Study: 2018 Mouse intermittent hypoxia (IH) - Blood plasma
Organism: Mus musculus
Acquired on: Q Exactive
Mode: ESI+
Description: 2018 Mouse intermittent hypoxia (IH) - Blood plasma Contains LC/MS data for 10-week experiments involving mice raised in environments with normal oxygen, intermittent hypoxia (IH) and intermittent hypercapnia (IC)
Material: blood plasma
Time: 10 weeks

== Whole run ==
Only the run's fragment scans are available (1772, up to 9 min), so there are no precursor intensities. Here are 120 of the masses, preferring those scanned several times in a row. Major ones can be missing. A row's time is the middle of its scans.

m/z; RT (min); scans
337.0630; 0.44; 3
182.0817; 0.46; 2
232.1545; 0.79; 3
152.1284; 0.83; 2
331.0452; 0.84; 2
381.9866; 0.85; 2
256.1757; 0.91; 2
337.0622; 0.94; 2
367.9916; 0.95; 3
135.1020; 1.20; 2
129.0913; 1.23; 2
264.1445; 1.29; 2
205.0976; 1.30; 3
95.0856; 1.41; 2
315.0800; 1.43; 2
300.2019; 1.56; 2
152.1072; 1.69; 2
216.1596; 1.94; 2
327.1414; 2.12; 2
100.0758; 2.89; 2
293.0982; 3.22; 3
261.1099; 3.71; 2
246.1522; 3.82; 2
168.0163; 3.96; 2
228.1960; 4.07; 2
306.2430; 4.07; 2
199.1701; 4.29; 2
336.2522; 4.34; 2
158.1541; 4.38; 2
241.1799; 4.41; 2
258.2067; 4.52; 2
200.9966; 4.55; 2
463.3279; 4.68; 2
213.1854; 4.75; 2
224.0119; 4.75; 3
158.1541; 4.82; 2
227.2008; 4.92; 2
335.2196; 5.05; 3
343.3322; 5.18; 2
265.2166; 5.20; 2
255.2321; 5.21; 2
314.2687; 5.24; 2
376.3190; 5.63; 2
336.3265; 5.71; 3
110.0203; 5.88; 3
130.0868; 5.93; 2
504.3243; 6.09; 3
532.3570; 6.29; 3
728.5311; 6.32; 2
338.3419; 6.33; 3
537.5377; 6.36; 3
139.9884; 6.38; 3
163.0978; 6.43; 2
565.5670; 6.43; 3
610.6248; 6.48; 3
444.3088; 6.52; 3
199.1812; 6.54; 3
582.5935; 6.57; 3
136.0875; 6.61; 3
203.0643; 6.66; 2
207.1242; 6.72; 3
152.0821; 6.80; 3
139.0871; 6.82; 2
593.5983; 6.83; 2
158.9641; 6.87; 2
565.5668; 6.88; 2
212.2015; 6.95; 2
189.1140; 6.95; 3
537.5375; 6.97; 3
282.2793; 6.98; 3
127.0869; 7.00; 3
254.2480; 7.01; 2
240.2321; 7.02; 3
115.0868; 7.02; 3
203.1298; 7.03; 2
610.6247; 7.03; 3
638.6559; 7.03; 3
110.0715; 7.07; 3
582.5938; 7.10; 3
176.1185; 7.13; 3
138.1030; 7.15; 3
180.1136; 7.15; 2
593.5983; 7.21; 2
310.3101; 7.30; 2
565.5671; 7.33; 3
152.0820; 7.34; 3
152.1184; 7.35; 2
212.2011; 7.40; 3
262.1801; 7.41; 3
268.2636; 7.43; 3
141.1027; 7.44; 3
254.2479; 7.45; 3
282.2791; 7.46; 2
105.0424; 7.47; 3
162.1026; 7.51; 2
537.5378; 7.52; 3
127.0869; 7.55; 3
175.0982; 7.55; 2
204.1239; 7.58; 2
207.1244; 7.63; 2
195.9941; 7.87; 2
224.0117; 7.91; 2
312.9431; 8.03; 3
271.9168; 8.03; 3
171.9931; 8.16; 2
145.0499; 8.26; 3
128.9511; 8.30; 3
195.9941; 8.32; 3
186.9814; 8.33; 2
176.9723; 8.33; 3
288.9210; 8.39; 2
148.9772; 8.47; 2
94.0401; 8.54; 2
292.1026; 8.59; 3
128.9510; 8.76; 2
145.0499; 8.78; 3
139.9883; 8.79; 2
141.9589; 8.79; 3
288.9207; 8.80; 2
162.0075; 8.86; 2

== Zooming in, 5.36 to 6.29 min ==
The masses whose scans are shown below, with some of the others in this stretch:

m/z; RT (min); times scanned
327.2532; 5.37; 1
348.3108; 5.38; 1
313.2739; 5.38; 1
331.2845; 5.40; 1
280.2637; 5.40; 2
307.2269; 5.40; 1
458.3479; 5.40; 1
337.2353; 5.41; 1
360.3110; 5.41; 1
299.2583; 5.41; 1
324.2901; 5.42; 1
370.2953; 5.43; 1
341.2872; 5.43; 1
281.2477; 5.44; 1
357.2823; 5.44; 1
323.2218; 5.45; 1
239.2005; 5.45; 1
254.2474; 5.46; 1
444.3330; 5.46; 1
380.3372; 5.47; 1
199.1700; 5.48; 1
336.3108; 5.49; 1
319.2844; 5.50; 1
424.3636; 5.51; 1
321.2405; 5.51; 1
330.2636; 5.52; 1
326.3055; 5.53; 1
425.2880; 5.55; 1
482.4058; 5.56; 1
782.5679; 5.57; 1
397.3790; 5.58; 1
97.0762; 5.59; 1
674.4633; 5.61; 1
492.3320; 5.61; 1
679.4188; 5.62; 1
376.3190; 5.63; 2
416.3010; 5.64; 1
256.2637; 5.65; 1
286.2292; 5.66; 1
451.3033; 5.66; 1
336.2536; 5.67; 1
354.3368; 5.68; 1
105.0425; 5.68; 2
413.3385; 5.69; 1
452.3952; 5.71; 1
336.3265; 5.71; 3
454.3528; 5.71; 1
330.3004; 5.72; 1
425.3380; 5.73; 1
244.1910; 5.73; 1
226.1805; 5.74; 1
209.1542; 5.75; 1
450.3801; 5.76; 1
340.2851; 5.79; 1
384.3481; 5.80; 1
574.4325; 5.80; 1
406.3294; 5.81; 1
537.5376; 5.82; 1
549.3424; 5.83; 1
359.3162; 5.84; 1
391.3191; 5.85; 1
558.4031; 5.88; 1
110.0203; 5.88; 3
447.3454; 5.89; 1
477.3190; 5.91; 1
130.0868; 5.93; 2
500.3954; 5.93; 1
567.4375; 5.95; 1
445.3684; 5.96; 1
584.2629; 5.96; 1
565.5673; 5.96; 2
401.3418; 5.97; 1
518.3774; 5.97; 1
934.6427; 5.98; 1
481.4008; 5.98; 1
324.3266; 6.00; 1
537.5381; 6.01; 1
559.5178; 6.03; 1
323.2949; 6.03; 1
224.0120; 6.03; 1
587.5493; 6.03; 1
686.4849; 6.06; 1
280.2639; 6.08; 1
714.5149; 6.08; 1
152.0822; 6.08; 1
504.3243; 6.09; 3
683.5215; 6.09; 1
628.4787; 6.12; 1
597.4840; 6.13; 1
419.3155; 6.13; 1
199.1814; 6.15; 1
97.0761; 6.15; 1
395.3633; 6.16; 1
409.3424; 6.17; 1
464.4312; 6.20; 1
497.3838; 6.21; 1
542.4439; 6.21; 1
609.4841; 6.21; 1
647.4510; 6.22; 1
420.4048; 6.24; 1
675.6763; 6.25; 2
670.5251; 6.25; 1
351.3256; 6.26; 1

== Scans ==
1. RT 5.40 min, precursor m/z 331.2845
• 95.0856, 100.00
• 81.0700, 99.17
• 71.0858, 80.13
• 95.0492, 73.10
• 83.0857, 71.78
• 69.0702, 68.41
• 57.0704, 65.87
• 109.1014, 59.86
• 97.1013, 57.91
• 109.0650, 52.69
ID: C19H39O4+; most likely C19H38O4 as [M+H]+. No structure assigned.

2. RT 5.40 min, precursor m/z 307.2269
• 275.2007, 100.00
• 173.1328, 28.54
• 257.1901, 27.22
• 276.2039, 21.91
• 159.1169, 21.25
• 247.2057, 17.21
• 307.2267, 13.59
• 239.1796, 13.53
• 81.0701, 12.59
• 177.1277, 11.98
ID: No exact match. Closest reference: FA 18:2;O3 ([M+H-2H2O]+ 293.2111), shifted by +14.0157 (+CH2). That gives C19H31O3+. The formula is firmer than the structure.

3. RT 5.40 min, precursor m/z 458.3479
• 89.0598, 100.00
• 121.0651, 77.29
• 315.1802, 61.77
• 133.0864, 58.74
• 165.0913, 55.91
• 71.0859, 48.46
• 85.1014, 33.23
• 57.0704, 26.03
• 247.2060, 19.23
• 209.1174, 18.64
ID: Fragments: 315.1802 C16H27O6+, 165.0913 C10H13O2+, 121.0651 C8H9O+. Composition C25H48NO6+; not identified further.

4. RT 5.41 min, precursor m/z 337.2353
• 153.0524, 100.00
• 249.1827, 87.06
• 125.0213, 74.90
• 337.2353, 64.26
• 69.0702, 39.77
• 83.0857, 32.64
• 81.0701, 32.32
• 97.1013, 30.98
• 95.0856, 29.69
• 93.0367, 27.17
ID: Composition C18H34NaO4+; not identified further. Another ion of the same compound would help confirm this.

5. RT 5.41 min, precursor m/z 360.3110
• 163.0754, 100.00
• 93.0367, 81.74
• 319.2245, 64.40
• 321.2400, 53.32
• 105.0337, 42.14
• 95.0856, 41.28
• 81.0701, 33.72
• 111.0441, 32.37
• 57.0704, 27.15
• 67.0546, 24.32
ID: C20H42NO4+; most likely C20H38O4 as [M+NH4]+. No structure assigned.

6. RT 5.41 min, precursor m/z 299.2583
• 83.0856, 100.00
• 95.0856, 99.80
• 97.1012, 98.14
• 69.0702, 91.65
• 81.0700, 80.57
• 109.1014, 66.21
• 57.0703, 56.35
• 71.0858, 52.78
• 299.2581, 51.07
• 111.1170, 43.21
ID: Composition C18H35O3+; not identified further. Possibly formed in the source.

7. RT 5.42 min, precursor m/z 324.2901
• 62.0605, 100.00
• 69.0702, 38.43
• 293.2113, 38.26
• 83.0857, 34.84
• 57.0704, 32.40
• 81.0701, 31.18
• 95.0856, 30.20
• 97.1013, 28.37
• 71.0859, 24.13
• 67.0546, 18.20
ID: Fragments are those of a N-acylethanolamine. Mass fits NAE 18:2, C20H37NO2, as [M+H]+.

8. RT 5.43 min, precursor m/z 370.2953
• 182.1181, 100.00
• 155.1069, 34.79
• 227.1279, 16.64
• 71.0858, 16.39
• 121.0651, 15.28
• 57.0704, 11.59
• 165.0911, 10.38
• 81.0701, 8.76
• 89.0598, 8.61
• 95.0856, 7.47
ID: Composition C21H40NO4+; not identified further.

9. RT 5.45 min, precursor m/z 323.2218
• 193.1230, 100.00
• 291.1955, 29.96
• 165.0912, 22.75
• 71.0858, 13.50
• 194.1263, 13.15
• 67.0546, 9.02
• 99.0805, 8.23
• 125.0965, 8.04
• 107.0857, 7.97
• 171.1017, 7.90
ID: Losses from the precursor: CH4O to 291.1955. C19H31O4+; most likely C19H30O4 as [M+H]+. No structure assigned.

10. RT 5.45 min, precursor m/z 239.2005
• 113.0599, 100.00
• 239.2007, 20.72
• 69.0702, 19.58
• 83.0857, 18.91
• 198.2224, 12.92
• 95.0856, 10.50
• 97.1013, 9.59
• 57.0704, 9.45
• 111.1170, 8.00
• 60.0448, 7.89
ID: Assigned product ions: 113.0599 C6H9O2+, 95.0856 C7H11+, 83.0857 C6H11+, 69.0702 C5H9+. Composition C15H27O2+; not identified further.

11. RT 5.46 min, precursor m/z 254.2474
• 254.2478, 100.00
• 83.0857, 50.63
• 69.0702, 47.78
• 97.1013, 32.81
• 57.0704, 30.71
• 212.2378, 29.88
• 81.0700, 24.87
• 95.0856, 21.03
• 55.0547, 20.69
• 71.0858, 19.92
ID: Composition C16H32NO+; not identified further.

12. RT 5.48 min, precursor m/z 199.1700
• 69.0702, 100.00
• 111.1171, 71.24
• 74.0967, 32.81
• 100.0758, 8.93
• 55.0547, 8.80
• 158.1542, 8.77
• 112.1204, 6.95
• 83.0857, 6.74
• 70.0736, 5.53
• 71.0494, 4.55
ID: C12H23O2+; most likely C12H22O2 as [M+H]+. No structure assigned.

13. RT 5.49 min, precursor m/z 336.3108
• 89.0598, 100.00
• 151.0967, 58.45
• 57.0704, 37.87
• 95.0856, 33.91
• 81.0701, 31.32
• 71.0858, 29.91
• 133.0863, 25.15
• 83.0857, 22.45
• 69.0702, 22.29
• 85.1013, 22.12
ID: Fragments: 151.0967 C6H15O4+, 95.0856 C7H11+, 81.0701 C6H9+, 57.0704 C4H9+. Likely Triethylene Glycol Monododecyl Ether, CCCCCCCCCCCCOCCOCCOCCO or a close isomer (C18H38O4, [M+NH4]+).

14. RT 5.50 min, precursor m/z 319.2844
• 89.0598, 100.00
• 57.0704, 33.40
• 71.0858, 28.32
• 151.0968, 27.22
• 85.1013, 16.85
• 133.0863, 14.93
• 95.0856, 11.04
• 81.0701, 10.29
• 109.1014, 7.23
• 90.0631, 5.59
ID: Elutes with scan 13, and the two masses fit one molecule, C18H38O4, as [M+NH4]+ there and [M+H]+ here. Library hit: Triethylene Glycol Monododecyl Ether; C18H38O4; [M+H]+; C(CCCCCC)CCCCCOCCOCCOCCO. Branching and double-bond position are not determined by this spectrum.

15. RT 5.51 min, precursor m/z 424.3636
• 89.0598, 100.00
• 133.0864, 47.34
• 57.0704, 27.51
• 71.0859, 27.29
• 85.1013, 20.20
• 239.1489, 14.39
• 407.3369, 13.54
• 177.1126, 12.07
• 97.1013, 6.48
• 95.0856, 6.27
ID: Losses from the precursor: NH3 to 407.3369. [M+NH4]+ of C22H46O6; a weak lead is Laureth-5, CCCCCCCCCCCCOCCOCCOCCOCCOCCO or something close to it. Class: Organooxygen compounds.

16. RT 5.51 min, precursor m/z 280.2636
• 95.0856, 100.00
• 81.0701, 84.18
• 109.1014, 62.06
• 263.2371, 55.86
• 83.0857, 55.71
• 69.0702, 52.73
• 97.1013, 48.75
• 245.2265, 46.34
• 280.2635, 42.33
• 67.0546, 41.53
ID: Losses from the precursor: NH3 to 263.2371, H2O + NH3 to 245.2265. Tentatively the lipid FA 18:2 amide (C18H33NO, [M+H]+).

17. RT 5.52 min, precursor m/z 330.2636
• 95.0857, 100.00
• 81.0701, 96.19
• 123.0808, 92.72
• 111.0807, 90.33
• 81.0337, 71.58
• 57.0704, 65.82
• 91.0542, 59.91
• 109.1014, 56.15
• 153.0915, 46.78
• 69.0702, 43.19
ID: Small ions: 123.0808 C8H11O+, 111.0807 C7H11O+, 95.0857 C7H11+, 81.0701 C6H9+, 81.0337 C5H5O+. Tentative formulas, best first: C18H36NO4+, score 0.74. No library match.

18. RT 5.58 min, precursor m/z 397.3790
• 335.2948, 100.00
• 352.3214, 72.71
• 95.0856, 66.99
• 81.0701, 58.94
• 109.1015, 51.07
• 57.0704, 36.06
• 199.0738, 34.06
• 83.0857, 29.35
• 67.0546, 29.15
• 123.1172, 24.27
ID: Losses from the precursor: C2H7N to 352.3214. Small ions: 109.1015 C8H13+, 95.0856 C7H11+, 83.0857 C6H11+, 81.0701 C6H9+, 57.0704 C4H9+. Tentative formulas, best first: C24H49N2O2+, score 0.23. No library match.

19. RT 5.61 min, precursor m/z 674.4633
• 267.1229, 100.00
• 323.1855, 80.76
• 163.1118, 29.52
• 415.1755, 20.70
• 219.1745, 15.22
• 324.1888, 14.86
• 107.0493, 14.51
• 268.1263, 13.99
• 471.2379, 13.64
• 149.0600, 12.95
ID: [M+NH4]+ of C39H60O8, probably CC(C)(C)c1cc(CCC(=O)OCC(CO)(CO)COC(=O)CCc2cc(C(C)(C)C)c(O)c(C(C)(C)C)c2)cc(C(C)(C)C)c1O.
Candidates for C39H60O8 [M+NH4]+, with the chance of each:
CC(C)(C)c1cc(CCC(=O)OCC(CO)(CO)COC(=O)CCc2cc(C(C)(C)C)c(O)c(C(C)(C)C)c2)cc(C(C)(C)C)c1O: 0.76
something else: 0.24

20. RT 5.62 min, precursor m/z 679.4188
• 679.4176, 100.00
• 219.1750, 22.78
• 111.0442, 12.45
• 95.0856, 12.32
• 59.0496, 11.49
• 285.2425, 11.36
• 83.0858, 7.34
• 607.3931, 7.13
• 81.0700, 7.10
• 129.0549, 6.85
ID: Comes out with scan 19, and the two masses fit one molecule, C39H60O8, as [M+NH4]+ there and [M+Na]+ here. [M+Na]+ of C39H60O8, probably CC(C)(C)c1cc(CCC(=O)OCC(CO)(CO)COC(=O)CCc2cc(C(C)(C)C)c(O)c(C(C)(C)C)c2)cc(C(C)(C)C)c1O. Another ion of the same compound would help confirm this.

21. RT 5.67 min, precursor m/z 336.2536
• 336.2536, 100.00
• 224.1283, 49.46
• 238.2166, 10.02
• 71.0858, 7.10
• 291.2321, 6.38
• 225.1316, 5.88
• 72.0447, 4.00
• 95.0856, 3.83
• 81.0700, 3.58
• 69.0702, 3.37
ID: Losses from the precursor: CH3NO to 291.2321. Fragments: 291.2321 C19H31O2+, 238.2166 C15H28NO+, 224.1283 C12H18NO3+, 95.0856 C7H11+, 72.0447 C3H6NO+, 71.0858 C5H11+. C20H34NO3+; most likely C20H33NO3 as [M+H]+. No structure assigned.

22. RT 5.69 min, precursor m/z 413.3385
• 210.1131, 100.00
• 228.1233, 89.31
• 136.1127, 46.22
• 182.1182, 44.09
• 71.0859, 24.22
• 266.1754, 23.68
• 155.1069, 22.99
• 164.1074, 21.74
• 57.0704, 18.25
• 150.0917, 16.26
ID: Fragment formulas: 228.1233 C11H18NO4+, 210.1131 C11H16NO3+, 136.1127 C9H14N+. Best ion formula, uncertain: C23H45N2O4+.

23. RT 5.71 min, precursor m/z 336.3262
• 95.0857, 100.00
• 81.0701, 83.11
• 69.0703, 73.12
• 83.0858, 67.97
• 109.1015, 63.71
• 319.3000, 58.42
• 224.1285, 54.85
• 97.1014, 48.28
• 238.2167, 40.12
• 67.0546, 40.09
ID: Losses from the precursor: NH3 to 319.3000. Tentatively the lipid FA 22:2 amide (C22H41NO, [M+H]+).

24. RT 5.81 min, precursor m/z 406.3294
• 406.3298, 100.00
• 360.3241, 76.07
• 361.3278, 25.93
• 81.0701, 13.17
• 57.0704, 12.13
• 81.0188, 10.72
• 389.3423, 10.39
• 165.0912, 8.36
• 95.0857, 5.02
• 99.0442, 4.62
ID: Losses from the precursor: CH2O2 to 360.3241. Best ion formula, uncertain: C23H45NNaO3+.
Candidates for C23H45NO3 [M+Na]+, with the chance of each:
Serinolamide A, CCCCCCCCCCCCCC=CCCC(=O)N(C)C(CO)COC: 0.10
something else: 0.90

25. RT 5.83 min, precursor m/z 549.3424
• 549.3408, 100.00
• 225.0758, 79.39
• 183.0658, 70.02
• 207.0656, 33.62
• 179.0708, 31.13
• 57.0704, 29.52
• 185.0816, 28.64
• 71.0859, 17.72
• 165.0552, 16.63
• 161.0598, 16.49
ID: Peaks explained: 225.0758 C11H13O5+, 207.0656 C11H11O4+, 185.0816 C9H13O4+, 183.0658 C9H11O4+, 179.0708 C10H11O3+, 57.0704 C4H9+. Best ion formula, uncertain: C31H49O8+.

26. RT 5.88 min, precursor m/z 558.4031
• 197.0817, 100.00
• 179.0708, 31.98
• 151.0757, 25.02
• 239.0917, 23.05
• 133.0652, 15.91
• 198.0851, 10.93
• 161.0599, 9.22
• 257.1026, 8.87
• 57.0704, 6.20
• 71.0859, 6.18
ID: C30H56NO8+; most likely C30H52O8 as [M+NH4]+. No structure assigned.

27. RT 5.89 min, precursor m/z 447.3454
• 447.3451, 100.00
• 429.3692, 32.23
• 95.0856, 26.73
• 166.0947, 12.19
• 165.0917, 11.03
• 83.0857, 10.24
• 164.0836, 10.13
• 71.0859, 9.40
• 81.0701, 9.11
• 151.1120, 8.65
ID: C26H48NaO4+; most likely C26H48O4 as [M+Na]+. No structure assigned. Another ion of the same compound would help confirm this.

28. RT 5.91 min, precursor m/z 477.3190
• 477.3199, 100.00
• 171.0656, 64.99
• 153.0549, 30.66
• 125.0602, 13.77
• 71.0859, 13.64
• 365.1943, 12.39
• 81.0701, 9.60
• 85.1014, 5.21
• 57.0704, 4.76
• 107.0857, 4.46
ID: Best ion formula, uncertain: C26H46NaO6+.

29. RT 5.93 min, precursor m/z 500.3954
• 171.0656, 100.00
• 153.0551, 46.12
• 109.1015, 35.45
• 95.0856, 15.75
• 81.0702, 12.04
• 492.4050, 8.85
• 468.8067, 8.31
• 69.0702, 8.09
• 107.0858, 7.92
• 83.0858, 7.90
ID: Small ions: 171.0656 C8H11O4+, 153.0551 C8H9O3+, 109.1015 C8H13+, 95.0856 C7H11+, 81.0702 C6H9+. No formula scored well. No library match.

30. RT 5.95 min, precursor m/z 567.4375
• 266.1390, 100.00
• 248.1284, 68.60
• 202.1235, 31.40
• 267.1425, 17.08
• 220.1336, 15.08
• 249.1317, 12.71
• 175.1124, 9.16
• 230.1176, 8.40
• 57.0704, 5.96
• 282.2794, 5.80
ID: Peaks explained: 266.1390 C14H20NO4+, 248.1284 C14H18NO3+, 202.1235 C13H16NO+. Best ion formula, uncertain: C32H59N2O6+.

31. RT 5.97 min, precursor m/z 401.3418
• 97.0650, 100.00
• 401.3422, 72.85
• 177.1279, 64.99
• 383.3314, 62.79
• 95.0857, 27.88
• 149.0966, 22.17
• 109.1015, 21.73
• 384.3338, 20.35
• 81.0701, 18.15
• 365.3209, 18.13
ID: Losses from the precursor: H2O to 383.3314, 2 H2O to 365.3209. Peaks explained: 383.3314 C27H43O+, 177.1279 C12H17O+, 97.0650 C6H9O+, 95.0857 C7H11+. Tentatively 7-alpha-hydroxy-4-cholesten-3-one, CC(C)CCCC(C)C1CCC2C3C(O)CC4=CC(=O)CCC4(C)C3CCC12C (C27H44O2, [M+H]+). Class: Steroids and steroid derivatives.
Candidates for C27H44O2 [M+H]+, with the chance of each:
7-alpha-hydroxy-4-cholesten-3-one, CC(C)CCCC(C)C1CCC2C3C(O)CC4=CC(=O)CCC4(C)C3CCC12C: 0.53
CC(C)CCCC(C)C1CC(O)C2C3CC=C4CC(=O)CCC4(C)C3CCC12C: 0.08
CC(C)CCCC(C)C1CCC2C3CC(O)C4=CC(=O)CCC4(C)C3CCC12C: 0.06
CC(C)CCCC(C)C1CCC2C3CCC4=CC(=O)CCC4(C)C3C(O)CC12C: 0.05
CC(C)CCCC(C)C1CCC2C3CCC4=CC(=O)CC(O)C4(C)C3CCC12C: 0.04
something else: 0.24

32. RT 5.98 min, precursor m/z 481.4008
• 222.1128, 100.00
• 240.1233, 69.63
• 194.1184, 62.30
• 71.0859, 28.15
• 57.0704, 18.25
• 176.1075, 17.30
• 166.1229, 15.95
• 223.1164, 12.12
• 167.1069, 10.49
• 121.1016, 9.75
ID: C28H53N2O4+; most likely C28H49NO4 as [M+NH4]+. No structure assigned.

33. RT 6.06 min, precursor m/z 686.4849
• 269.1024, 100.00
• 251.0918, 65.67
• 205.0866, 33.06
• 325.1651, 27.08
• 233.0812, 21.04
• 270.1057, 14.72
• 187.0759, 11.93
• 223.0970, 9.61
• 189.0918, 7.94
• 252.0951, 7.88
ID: C37H68NO10+; most likely C37H64O10 as [M+NH4]+. No structure assigned.

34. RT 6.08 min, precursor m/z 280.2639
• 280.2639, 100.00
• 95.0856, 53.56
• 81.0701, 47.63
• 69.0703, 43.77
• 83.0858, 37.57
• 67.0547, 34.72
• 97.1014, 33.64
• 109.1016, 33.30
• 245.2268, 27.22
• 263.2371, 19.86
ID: Losses from the precursor: NH3 to 263.2371, H2O + NH3 to 245.2268. Tentatively the lipid FA 18:2 amide (C18H33NO, [M+H]+).

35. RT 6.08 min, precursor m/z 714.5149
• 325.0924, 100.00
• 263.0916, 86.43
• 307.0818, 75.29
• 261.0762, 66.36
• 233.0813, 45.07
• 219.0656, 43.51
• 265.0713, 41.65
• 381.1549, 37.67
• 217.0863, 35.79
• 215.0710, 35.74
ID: No formula scored well. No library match.

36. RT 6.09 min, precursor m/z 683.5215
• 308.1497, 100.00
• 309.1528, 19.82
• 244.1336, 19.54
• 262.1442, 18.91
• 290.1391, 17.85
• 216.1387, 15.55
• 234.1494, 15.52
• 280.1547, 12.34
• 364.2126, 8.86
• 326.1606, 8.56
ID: Assigned ions: 308.1497 C16H22NO5+, 262.1442 C15H20NO3+, 244.1336 C15H18NO2+. Best ion formula, uncertain: C38H71N2O8+.

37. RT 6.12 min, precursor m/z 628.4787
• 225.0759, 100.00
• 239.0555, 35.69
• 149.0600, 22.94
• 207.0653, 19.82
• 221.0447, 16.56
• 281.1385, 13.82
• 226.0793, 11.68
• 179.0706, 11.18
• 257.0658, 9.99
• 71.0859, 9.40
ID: Best ion formula, uncertain: C35H66NO8+.

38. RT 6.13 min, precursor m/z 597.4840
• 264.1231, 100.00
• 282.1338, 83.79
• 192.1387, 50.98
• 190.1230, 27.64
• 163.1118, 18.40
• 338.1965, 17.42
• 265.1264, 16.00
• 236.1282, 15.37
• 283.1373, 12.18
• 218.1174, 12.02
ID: Small ions: 163.1118 C11H15O+. No formula scored well. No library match.

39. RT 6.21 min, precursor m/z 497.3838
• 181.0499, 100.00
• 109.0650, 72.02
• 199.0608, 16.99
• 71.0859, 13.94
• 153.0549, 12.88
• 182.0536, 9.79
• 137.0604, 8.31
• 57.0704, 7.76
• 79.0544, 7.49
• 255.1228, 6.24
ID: Fragment formulas: 199.0608 C9H11O5+, 181.0499 C9H9O4+, 153.0549 C8H9O3+, 137.0604 C8H9O2+, 109.0650 C7H9O+, 71.0859 C5H11+. Best ion formula, uncertain: C29H53O6+.
Candidates for C29H52O6 [M+H]+, with the chance of each:
2,3-bis(decoxycarbonyl)cyclohexane-1-carboxylic acid, CCCCCCCCCCOC(=O)C1CCCC(C(=O)O)C1C(=O)OCCCCCCCCCC: 0.04
CC(C)CCCCCCCOC(=O)C1CCCC(C(=O)O)C1C(=O)OCCCCCCCC(C)C: 0.04
2,6-bis(decoxycarbonyl)cyclohexane-1-carboxylic acid, CCCCCCCCCCOC(=O)C1CCCC(C(=O)OCCCCCCCCCC)C1C(=O)O: 0.04
CC(C)CCCCCCCOC(=O)C1CCC(C(=O)O)CC1C(=O)OCCCCCCCC(C)C: 0.04
something else: 0.84

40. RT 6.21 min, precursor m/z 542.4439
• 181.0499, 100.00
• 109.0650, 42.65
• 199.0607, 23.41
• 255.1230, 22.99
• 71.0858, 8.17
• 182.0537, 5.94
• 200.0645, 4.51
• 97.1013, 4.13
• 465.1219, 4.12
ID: Small ions: 109.0650 C7H9O+, 71.0858 C5H11+. No formula scored well. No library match.

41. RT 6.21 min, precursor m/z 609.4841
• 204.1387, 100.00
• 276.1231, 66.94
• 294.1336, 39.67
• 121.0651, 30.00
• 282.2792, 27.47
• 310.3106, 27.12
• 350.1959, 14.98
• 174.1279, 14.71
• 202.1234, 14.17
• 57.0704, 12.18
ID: Small ions: 174.1279 C12H16N+, 121.0651 C8H9O+, 57.0704 C4H9+. Tentative formulas, best first: C35H65N2O6+, score 0.65. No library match.

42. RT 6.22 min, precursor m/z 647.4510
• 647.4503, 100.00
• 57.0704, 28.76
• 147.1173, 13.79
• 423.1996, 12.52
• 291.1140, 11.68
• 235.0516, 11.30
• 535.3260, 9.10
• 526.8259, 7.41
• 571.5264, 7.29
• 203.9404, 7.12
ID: Small ions: 147.1173 C11H15+, 57.0704 C4H9+. No formula scored well. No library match.

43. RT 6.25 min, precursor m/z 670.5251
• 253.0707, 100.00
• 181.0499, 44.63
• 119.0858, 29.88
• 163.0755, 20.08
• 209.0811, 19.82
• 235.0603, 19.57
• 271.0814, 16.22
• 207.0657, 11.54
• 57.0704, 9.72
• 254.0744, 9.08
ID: Small ions: 119.0858 C9H11+, 57.0704 C4H9+. No formula scored well. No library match.

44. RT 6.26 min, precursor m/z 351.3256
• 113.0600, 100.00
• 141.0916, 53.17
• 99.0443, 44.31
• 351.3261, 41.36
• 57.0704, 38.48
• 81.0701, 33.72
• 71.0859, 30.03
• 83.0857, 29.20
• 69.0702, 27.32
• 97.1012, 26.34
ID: C23H43O2+; most likely C23H42O2 as [M+H]+. No structure assigned.

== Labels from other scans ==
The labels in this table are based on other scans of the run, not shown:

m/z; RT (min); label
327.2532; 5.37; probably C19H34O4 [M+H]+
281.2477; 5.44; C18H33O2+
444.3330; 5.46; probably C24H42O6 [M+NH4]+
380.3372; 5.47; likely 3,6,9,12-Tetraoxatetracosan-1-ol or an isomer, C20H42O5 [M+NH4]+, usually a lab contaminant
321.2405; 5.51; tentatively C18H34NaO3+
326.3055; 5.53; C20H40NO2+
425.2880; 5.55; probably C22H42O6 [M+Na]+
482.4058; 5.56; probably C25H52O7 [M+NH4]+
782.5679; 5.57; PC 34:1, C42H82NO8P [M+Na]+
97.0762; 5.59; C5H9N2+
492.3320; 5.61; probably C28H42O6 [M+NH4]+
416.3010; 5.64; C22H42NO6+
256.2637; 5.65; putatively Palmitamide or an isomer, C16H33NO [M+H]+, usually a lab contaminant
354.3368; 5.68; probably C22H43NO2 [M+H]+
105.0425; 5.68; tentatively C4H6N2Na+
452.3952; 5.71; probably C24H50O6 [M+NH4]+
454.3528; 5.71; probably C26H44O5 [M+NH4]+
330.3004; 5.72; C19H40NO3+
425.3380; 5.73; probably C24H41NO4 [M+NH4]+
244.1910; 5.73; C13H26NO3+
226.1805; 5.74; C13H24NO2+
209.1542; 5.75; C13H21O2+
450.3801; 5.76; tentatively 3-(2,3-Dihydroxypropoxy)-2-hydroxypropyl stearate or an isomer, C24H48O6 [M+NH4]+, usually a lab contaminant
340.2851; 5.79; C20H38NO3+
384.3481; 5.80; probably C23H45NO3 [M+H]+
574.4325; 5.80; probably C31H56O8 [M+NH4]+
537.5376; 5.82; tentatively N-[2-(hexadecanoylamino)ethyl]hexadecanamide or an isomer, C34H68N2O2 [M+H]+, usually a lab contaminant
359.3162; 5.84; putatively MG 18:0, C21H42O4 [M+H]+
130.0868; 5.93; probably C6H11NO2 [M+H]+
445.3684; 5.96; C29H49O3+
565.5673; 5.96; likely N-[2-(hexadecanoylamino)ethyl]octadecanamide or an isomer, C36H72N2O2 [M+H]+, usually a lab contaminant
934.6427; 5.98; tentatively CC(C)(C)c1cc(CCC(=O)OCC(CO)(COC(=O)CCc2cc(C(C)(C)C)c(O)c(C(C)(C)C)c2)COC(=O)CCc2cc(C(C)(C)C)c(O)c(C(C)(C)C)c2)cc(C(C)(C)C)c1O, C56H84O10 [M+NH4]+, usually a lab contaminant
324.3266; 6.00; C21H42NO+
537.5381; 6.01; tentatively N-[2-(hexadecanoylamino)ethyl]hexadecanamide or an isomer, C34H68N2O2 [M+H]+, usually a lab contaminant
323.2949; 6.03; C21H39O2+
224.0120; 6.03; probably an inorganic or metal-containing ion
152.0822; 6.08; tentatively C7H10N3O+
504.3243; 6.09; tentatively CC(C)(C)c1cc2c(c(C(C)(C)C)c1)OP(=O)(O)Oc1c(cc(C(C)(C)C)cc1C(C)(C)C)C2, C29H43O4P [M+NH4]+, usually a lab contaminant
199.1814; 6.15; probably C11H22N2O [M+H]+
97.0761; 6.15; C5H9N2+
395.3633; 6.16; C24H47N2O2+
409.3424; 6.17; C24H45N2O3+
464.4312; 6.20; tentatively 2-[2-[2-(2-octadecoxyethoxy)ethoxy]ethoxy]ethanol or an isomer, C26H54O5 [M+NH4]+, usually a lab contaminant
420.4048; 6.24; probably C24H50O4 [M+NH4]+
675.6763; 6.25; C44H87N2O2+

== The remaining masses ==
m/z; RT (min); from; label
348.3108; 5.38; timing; probably [M+NH4]+ of the molecule that gives 331.2845 (C19H38O4)
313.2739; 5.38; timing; probably [M+H-H2O]+ of the molecule that gives 331.2845 (C19H38O4)
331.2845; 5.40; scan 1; probably C19H38O4 [M+H]+
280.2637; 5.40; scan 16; tentatively FA 18:2 amide, C18H33NO [M+H]+
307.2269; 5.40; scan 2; C19H31O3+
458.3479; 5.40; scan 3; C25H48NO6+
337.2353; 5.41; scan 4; probably C18H34NaO4+
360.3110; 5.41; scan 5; probably C20H38O4 [M+NH4]+
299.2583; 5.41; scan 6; C18H35O3+
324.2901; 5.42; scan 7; NAE 18:2, C20H37NO2 [M+H]+
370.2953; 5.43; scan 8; C21H40NO4+
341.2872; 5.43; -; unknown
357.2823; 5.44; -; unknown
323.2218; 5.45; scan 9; probably C19H30O4 [M+H]+
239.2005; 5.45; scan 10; C15H27O2+
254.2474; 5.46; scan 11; C16H32NO+
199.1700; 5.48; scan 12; probably C12H22O2 [M+H]+
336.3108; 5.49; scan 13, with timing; probably [M+NH4]+ of the molecule that gives 319.2844 (putatively Triethylene Glycol Monododecyl Ether or an isomer), usually a lab contaminant
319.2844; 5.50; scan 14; putatively Triethylene Glycol Monododecyl Ether or an isomer, C18H38O4 [M+H]+, usually a lab contaminant
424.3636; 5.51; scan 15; tentatively Laureth-5 or an isomer, C22H46O6 [M+NH4]+, usually a lab contaminant
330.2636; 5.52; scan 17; unknown
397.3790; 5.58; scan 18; unknown
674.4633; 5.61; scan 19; likely CC(C)(C)c1cc(CCC(=O)OCC(CO)(CO)COC(=O)CCc2cc(C(C)(C)C)c(O)c(C(C)(C)C)c2)cc(C(C)(C)C)c1O, C39H60O8 [M+NH4]+, usually a lab contaminant
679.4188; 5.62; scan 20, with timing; probably [M+Na]+ of the molecule that gives 674.4633 (C39H60O8), usually a lab contaminant
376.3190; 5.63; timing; probably [M+Na]+ of the molecule that gives 354.3368 (C22H43NO2)
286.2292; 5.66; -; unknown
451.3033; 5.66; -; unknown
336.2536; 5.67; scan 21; probably C20H33NO3 [M+H]+
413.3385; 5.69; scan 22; tentatively C23H45N2O4+
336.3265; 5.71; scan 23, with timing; tentatively FA 22:2 amide, C22H41NO [M+H]+, usually a lab contaminant, though it may just be [M+H-H2O]+ of the molecule that gives 354.3368 (C22H43NO2)
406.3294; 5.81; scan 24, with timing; probably [M+Na]+ of the molecule that gives 384.3481 (C23H45NO3)
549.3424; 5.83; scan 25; tentatively C31H49O8+
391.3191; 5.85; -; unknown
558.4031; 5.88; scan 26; probably C30H52O8 [M+NH4]+
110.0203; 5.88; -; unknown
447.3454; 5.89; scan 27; probably C26H48O4 [M+Na]+
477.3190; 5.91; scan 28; tentatively C26H46NaO6+
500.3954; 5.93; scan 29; unknown
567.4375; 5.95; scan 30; tentatively C32H59N2O6+
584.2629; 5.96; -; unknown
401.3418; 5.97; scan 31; tentatively 7-alpha-hydroxy-4-cholesten-3-one, C27H44O2 [M+H]+
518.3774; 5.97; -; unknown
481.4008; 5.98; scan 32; probably C28H49NO4 [M+NH4]+
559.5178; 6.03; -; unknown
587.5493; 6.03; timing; probably [M+Na]+ of the molecule that gives 565.5673 (likely N-[2-(hexadecanoylamino)ethyl]octadecanamide or an isomer), usually a lab contaminant
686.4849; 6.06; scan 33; probably C37H64O10 [M+NH4]+
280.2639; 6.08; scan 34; tentatively FA 18:2 amide, C18H33NO [M+H]+
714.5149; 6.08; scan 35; unknown
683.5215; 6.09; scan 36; tentatively C38H71N2O8+
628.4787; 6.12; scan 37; tentatively C35H66NO8+
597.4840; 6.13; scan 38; unknown
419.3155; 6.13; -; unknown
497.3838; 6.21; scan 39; tentatively C29H53O6+
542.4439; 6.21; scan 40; unknown
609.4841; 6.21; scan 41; unknown
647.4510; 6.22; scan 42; unknown
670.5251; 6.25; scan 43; unknown
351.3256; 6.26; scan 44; probably C23H42O2 [M+H]+

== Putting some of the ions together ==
- At 5.40 min, 3 masses probably come from one molecule, C19H38O4: 331.2845 [M+H]+, 348.3108 [M+NH4]+ and 313.2739 [M+H-H2O]+.
- At 5.50 min, 2 masses probably come from one molecule, putatively Triethylene Glycol Monododecyl Ether or an isomer (C18H38O4), usually a lab contaminant: 319.2844 [M+H]+ and 336.3108 [M+NH4]+.
- At 5.61 min, 2 masses probably come from one molecule, likely CC(C)(C)c1cc(CCC(=O)OCC(CO)(CO)COC(=O)CCc2cc(C(C)(C)C)c(O)c(C(C)(C)C)c2)cc(C(C)(C)C)c1O (C39H60O8), usually a lab contaminant: 674.4633 [M+NH4]+ and 679.4188 [M+Na]+.
- At 5.68 min, 2 masses probably come from one molecule, C22H43NO2: 354.3368 [M+H]+ and 376.3190 [M+Na]+.
- At 5.80 min, 2 masses probably come from one molecule, C23H45NO3: 384.3481 [M+H]+ and 406.3294 [M+Na]+.
- At 5.96 min, 2 masses probably come from one molecule, likely N-[2-(hexadecanoylamino)ethyl]octadecanamide or an isomer (C36H72N2O2), usually a lab contaminant: 565.5673 [M+H]+ and 587.5493 [M+Na]+.